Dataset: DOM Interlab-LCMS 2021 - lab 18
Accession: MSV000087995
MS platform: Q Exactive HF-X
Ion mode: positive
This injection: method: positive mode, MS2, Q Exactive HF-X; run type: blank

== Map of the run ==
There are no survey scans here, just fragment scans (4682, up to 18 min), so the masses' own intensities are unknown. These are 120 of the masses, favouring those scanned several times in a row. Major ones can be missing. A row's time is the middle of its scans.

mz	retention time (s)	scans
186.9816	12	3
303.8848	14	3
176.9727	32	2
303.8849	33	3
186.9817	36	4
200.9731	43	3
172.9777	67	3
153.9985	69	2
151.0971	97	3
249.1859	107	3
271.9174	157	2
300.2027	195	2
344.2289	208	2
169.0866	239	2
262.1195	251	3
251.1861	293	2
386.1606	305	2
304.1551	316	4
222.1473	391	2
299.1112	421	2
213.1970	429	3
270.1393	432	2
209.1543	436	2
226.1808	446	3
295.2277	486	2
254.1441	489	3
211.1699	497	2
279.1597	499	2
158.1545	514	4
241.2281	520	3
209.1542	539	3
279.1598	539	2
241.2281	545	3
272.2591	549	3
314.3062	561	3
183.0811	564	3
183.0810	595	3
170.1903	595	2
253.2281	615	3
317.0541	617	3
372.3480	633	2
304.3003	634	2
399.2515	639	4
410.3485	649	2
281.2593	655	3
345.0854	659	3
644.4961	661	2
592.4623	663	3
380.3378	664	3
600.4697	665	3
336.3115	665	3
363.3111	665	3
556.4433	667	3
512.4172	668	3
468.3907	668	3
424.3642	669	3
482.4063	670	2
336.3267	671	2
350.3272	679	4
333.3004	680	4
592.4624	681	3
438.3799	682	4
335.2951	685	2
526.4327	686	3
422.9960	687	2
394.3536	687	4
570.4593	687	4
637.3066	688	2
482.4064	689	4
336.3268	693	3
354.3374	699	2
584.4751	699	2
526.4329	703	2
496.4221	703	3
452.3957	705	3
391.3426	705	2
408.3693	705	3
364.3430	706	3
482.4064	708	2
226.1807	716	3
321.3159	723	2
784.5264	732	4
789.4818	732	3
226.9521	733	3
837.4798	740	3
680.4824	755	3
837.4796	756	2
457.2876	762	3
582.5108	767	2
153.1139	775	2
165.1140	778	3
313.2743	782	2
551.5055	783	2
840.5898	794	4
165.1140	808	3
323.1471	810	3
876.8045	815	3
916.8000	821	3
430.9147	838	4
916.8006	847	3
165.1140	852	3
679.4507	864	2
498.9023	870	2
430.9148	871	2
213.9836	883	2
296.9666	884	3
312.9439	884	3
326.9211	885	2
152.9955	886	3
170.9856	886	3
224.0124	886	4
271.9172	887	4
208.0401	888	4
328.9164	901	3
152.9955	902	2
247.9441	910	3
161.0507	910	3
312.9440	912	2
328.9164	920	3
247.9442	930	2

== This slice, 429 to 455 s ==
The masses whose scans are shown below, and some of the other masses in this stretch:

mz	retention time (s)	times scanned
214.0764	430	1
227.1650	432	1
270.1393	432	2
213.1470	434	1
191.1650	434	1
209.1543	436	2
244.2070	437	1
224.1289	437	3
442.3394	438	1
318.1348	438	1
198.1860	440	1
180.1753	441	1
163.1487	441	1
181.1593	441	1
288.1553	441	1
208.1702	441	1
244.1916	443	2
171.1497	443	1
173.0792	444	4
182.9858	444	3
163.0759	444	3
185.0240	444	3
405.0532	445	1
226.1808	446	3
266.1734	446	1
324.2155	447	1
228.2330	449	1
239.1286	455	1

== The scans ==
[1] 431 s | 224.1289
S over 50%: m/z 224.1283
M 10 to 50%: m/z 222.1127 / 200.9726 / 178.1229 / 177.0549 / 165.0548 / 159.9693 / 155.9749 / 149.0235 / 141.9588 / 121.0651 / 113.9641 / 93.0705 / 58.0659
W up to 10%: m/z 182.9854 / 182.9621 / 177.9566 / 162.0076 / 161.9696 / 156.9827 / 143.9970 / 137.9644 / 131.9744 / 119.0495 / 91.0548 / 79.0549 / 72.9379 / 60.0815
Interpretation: Ion formula C12H18NO3+; adduct and structure open. A better scan would help confirm this.

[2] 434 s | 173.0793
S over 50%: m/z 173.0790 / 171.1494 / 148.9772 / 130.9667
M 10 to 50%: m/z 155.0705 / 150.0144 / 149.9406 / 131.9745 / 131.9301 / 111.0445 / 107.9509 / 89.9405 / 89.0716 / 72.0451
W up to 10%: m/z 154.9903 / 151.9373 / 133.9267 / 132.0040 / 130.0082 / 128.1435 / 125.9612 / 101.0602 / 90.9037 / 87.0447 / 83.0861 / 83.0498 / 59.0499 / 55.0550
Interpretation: Ion formula probably C6H14NaO4+. This spectrum alone may not be enough to confirm it. Much of the strong signal is not assigned to this ion.

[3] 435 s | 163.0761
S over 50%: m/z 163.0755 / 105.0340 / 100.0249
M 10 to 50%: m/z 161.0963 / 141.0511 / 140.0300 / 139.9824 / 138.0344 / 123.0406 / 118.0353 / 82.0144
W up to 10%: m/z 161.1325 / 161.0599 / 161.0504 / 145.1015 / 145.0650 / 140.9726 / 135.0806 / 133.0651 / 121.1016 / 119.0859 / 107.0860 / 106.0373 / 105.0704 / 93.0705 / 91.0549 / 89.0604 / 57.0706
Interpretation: Ion C10H11O2+, likely [M+H]+ of C10H10O2; structure open.

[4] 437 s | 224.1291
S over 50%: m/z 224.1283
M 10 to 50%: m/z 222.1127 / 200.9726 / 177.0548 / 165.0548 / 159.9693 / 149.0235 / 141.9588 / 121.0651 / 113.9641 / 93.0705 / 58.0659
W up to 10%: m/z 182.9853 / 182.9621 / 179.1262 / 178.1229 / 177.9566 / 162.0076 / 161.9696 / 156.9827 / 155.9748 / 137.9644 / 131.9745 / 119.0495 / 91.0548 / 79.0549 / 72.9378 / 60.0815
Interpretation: Ion formula C12H18NO3+; adduct and structure open. A better scan would help confirm this.

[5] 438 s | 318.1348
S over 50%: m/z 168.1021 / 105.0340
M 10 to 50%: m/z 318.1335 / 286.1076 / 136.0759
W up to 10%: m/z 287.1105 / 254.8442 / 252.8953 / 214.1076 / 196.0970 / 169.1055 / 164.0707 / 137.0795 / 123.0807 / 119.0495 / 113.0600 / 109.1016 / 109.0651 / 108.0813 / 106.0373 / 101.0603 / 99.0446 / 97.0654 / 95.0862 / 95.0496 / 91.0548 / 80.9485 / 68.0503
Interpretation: Ion C17H20NO5+, likely [M+H]+ of C17H19NO5; structure open.
Ranked candidates for C17H19NO5 [M+H]+: COC(=O)C1C(OC(=O)c2ccccc2)CC2CCC1N2C=O, p=42% | none of these, p=58%
Peak formulas, by exact mass: 318.1335: C17H20NO5+ precursor | 286.1076: C16H16NO4+ | 196.0970: C10H14NO3+ | 168.1021: C9H14NO2+ | 136.0759: C8H10NO+ | 105.0340: C7H5O+

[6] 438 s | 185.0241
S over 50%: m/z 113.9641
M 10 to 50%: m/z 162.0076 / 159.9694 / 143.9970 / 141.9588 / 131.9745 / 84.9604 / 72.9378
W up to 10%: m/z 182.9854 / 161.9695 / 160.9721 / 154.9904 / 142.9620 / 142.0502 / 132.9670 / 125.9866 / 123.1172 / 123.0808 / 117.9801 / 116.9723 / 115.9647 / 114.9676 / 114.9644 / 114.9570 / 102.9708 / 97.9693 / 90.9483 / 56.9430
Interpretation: Reads as inorganic or metal-containing ion.

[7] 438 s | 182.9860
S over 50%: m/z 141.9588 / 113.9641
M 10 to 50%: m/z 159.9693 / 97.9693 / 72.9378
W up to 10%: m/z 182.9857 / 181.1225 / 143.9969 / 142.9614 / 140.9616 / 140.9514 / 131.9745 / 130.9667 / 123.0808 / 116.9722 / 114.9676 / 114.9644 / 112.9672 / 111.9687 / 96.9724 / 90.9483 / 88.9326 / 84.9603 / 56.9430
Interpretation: Reads as inorganic or metal-containing ion.

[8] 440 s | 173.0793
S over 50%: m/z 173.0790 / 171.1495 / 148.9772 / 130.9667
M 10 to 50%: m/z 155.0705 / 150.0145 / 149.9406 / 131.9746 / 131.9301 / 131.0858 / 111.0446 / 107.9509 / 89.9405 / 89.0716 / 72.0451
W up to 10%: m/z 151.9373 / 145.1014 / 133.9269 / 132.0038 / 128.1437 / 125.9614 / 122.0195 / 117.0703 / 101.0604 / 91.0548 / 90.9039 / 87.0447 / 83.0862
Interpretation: Ion formula probably C6H14NaO4+. This spectrum alone may not be enough to confirm it. Much of the strong signal is not assigned to this ion.

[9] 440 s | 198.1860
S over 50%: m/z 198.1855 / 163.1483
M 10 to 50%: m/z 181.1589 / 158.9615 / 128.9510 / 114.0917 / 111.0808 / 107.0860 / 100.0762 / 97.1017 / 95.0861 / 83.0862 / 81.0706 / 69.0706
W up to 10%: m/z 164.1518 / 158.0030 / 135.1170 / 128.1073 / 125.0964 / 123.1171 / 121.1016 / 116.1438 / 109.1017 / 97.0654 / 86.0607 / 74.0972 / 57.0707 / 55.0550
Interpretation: Ion formula C12H24NO+; adduct and structure open.
Peak formulas, by exact mass: 198.1855: C12H24NO+ precursor | 181.1589: C12H21O+ | 163.1483: C12H19+ | 135.1170: C10H15+ | 128.1073: C7H14NO+ | 125.0964: C8H13O+ | 123.1171: C9H15+ | 121.1016: C9H13+ | 116.1438: C7H18N+ | 114.0917: C6H12NO+ | 111.0808: C7H11O+ | 109.1017: C8H13+ | 107.0860: C8H11+ | 100.0762: C5H10NO+ | 97.1017: C7H13+ | 97.0654: C6H9O+ | 95.0861: C7H11+ | 86.0607: C4H8NO+ | 83.0862: C6H11+ | 81.0706: C6H9+ | 74.0972: C4H12N+ | 69.0706: C5H9+ | 57.0707: C4H9+ | 55.0550: C4H7+

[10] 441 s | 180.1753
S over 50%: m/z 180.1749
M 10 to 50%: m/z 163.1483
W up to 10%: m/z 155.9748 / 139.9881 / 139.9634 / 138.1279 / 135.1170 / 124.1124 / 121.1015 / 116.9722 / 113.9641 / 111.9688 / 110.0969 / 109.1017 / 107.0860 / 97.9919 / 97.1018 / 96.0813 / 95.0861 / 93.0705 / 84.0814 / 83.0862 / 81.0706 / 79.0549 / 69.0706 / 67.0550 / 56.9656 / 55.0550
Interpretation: Ion formula C12H22N+; adduct and structure open.
Peak formulas, by exact mass: 180.1749: C12H22N+ precursor | 163.1483: C12H19+ | 138.1279: C9H16N+ | 135.1170: C10H15+ | 124.1124: C8H14N+ | 121.1015: C9H13+ | 110.0969: C7H12N+ | 109.1017: C8H13+ | 107.0860: C8H11+ | 97.1018: C7H13+ | 96.0813: C6H10N+ | 95.0861: C7H11+ | 93.0705: C7H9+ | 84.0814: C5H10N+ | 83.0862: C6H11+ | 81.0706: C6H9+ | 79.0549: C6H7+ | 69.0706: C5H9+ | 67.0550: C5H7+ | 55.0550: C4H7+

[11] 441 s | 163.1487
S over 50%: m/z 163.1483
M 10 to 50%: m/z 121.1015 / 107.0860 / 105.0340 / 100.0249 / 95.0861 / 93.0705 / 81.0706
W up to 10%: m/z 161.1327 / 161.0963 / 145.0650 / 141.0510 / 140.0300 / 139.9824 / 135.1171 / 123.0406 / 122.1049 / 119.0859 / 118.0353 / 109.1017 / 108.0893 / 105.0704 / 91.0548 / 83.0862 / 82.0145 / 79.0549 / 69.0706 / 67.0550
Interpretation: Ion formula C12H19+; adduct and structure open.
Peak formulas, by exact mass: 163.1483: C12H19+ precursor | 135.1171: C10H15+ | 121.1015: C9H13+ | 119.0859: C9H11+ | 109.1017: C8H13+ | 107.0860: C8H11+ | 105.0704: C8H9+ | 95.0861: C7H11+ | 93.0705: C7H9+ | 91.0548: C7H7+ | 83.0862: C6H11+ | 81.0706: C6H9+ | 79.0549: C6H7+ | 69.0706: C5H9+ | 67.0550: C5H7+

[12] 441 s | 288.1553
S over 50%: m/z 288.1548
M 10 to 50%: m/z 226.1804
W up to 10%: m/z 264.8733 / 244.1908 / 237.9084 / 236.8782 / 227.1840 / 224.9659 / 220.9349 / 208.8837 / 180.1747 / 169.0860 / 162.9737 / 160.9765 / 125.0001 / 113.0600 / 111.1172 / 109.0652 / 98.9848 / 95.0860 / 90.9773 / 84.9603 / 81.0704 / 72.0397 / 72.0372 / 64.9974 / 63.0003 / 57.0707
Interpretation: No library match. No confident formula. Small ions: 113.0600 C6H9O2+, 109.0652 C7H9O+, 95.0860 C7H11+, 81.0704 C6H9+, 57.0707 C4H9+.

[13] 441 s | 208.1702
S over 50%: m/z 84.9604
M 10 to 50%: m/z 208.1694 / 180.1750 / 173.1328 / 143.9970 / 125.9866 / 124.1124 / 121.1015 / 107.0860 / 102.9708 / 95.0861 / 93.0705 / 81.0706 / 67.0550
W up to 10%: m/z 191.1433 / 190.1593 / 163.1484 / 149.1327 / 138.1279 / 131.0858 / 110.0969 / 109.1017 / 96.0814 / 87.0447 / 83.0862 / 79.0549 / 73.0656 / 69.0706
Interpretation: Ion formula probably C13H22NO+.

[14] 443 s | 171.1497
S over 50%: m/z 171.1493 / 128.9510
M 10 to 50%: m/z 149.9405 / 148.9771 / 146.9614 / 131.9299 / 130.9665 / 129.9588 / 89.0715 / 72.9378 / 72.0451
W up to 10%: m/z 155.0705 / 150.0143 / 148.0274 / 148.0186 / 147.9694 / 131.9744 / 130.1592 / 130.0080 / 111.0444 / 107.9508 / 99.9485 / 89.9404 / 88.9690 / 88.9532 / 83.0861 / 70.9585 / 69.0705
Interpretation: Ion formula probably C9H19N2O+. This spectrum alone may not be enough to confirm it. Much of the strong signal is not assigned to this ion.

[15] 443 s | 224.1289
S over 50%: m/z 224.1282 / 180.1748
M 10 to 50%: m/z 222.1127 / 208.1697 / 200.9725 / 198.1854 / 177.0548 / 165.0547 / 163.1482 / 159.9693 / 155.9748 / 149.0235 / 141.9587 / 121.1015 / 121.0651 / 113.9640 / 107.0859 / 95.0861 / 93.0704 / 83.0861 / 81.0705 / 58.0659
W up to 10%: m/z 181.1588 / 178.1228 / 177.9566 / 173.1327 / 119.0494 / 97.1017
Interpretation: Ion formula C12H18NO3+; adduct and structure open. A better scan would help confirm this. Much of the strong signal is not assigned to this ion.

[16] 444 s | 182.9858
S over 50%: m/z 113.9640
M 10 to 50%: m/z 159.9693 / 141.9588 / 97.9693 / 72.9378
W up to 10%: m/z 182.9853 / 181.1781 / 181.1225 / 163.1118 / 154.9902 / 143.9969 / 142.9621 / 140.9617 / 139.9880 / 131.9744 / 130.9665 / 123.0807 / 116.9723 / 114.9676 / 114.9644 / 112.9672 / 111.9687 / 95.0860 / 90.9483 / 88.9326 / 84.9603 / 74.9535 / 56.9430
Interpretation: Reads as inorganic or metal-containing ion.

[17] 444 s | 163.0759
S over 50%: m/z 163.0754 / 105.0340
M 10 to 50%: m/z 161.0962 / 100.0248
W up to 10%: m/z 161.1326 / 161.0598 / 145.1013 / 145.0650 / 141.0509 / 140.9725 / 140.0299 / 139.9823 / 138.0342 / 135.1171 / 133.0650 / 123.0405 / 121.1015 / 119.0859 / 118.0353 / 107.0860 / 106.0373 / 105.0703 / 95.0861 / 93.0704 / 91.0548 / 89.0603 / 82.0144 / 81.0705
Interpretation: Ion formula C10H11O2+; adduct and structure open.
Peak formulas, by exact mass: 163.0754: C10H11O2+ precursor | 145.0650: C10H9O+ | 133.0650: C9H9O+ | 119.0859: C9H11+ | 107.0860: C8H11+ | 105.0340: C7H5O+ | 93.0704: C7H9+

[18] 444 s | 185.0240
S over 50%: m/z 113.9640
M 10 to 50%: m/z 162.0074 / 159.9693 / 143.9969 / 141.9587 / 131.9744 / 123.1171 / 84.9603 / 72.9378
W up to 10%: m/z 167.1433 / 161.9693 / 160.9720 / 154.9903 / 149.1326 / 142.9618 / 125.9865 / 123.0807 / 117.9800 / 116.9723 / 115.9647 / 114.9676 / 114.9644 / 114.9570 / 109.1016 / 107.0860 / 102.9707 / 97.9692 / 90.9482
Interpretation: Reads as inorganic or metal-containing ion.

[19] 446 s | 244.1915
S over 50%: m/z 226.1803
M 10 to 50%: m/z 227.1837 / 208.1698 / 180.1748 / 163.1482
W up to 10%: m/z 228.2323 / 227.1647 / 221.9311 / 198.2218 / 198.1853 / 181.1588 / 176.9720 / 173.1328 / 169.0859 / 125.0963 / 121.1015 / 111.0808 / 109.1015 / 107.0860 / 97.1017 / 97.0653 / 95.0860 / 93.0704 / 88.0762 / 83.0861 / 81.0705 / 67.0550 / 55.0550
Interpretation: Ion C13H26NO3+, likely [M+H]+ of C13H25NO3; structure open. Likely class: Fatty Acyls.
Ranked candidates for C13H25NO3 [M+H]+: 13-amino-13-oxotridecanoic acid, NC(=O)CCCCCCCCCCCC(=O)O (in silico), p=21% | none of these, p=79%
Peak formulas, by exact mass: 226.1803: C13H24NO2+ | 208.1698: C13H22NO+ | 198.1853: C12H24NO+ | 181.1588: C12H21O+ | 180.1748: C12H22N+ | 173.1328: C13H17+ | 163.1482: C12H19+ | 121.1015: C9H13+ | 107.0860: C8H11+ | 97.1017: C7H13+ | 95.0860: C7H11+ | 83.0861: C6H11+ | 81.0705: C6H9+

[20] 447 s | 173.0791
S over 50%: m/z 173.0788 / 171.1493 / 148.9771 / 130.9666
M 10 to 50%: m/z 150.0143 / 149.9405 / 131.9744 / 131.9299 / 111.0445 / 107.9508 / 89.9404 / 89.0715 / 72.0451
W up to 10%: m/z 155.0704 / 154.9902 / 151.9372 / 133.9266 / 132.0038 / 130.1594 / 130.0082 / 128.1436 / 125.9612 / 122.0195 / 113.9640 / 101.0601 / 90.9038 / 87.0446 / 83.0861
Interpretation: Ion formula probably C6H14NaO4+. This spectrum alone may not be enough to confirm it. Much of the strong signal is not assigned to this ion.

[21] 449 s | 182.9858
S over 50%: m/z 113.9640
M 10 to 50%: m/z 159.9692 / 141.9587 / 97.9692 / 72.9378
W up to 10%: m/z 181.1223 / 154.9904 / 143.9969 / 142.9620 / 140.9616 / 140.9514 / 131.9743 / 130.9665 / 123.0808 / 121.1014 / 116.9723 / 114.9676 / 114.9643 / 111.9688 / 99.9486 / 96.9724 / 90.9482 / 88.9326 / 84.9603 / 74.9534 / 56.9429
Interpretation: Reads as inorganic or metal-containing ion.

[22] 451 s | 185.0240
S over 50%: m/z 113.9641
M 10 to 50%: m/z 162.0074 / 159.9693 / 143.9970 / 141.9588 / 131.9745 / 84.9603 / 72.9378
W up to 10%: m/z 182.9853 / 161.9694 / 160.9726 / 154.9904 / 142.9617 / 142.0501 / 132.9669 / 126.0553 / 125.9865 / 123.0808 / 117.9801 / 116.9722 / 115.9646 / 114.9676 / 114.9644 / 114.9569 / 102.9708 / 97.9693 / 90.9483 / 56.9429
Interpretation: Reads as inorganic or metal-containing ion.

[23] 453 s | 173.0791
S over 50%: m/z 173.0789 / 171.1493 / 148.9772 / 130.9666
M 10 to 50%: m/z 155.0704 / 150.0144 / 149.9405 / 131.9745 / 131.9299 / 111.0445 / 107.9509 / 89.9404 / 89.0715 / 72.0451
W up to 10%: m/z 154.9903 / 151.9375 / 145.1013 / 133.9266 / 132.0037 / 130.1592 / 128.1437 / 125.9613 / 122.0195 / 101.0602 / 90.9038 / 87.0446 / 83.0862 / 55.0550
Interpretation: Ion formula probably C6H14NaO4+. This spectrum alone may not be enough to confirm it. Much of the strong signal is not assigned to this ion.

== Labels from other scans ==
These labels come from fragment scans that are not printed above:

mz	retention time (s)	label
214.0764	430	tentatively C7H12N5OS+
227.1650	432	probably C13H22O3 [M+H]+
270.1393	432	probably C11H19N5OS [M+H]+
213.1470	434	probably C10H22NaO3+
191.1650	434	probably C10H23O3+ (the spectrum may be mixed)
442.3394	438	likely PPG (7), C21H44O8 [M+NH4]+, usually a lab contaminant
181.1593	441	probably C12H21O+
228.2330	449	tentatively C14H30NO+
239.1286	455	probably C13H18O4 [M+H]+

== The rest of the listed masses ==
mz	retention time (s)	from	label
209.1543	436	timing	probably [M+H-H2O]+ of the molecule that gives 227.1650 (C13H22O3)
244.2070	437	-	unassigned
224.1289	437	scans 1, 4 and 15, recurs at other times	probably C12H18NO3+ (perhaps background, or a peak's tail)
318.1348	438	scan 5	probably C17H19NO5 [M+H]+
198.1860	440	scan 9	C12H24NO+
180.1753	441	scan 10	C12H22N+
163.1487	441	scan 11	C12H19+
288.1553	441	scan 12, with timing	probably [M+2Na-H]+ of the molecule that gives 244.1916 (C13H25NO3)
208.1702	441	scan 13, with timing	probably [M+H-2H2O]+ of the molecule that gives 244.1916 (C13H25NO3)
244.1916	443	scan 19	probably C13H25NO3 [M+H]+
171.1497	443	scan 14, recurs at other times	tentatively C9H19N2O+ (the spectrum may be mixed) (perhaps background, or a peak's tail)
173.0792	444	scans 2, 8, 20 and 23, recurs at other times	tentatively C6H14NaO4+ (the spectrum may be mixed) (perhaps background, or a peak's tail)
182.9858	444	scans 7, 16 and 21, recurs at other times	probably an inorganic or metal-containing ion (perhaps background, or a peak's tail)
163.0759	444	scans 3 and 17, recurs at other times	probably C10H10O2 [M+H]+ (perhaps background, or a peak's tail)
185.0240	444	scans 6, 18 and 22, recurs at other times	probably an inorganic or metal-containing ion (perhaps background, or a peak's tail)
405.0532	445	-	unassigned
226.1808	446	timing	probably [M+H-H2O]+ of the molecule that gives 244.1916 (C13H25NO3)
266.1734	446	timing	probably [M+Na]+ of the molecule that gives 244.1916 (C13H25NO3)
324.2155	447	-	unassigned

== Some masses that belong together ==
- At 432 s, 2 masses probably come from one molecule, C13H22O3: 227.1650 [M+H]+ and 209.1543 [M+H-H2O]+.
- At 443 s, 5 masses probably come from one molecule, C13H25NO3: 244.1916 [M+H]+, 266.1734 [M+Na]+, 226.1808 [M+H-H2O]+, 208.1702 [M+H-2H2O]+ and 288.1553 [M+2Na-H]+.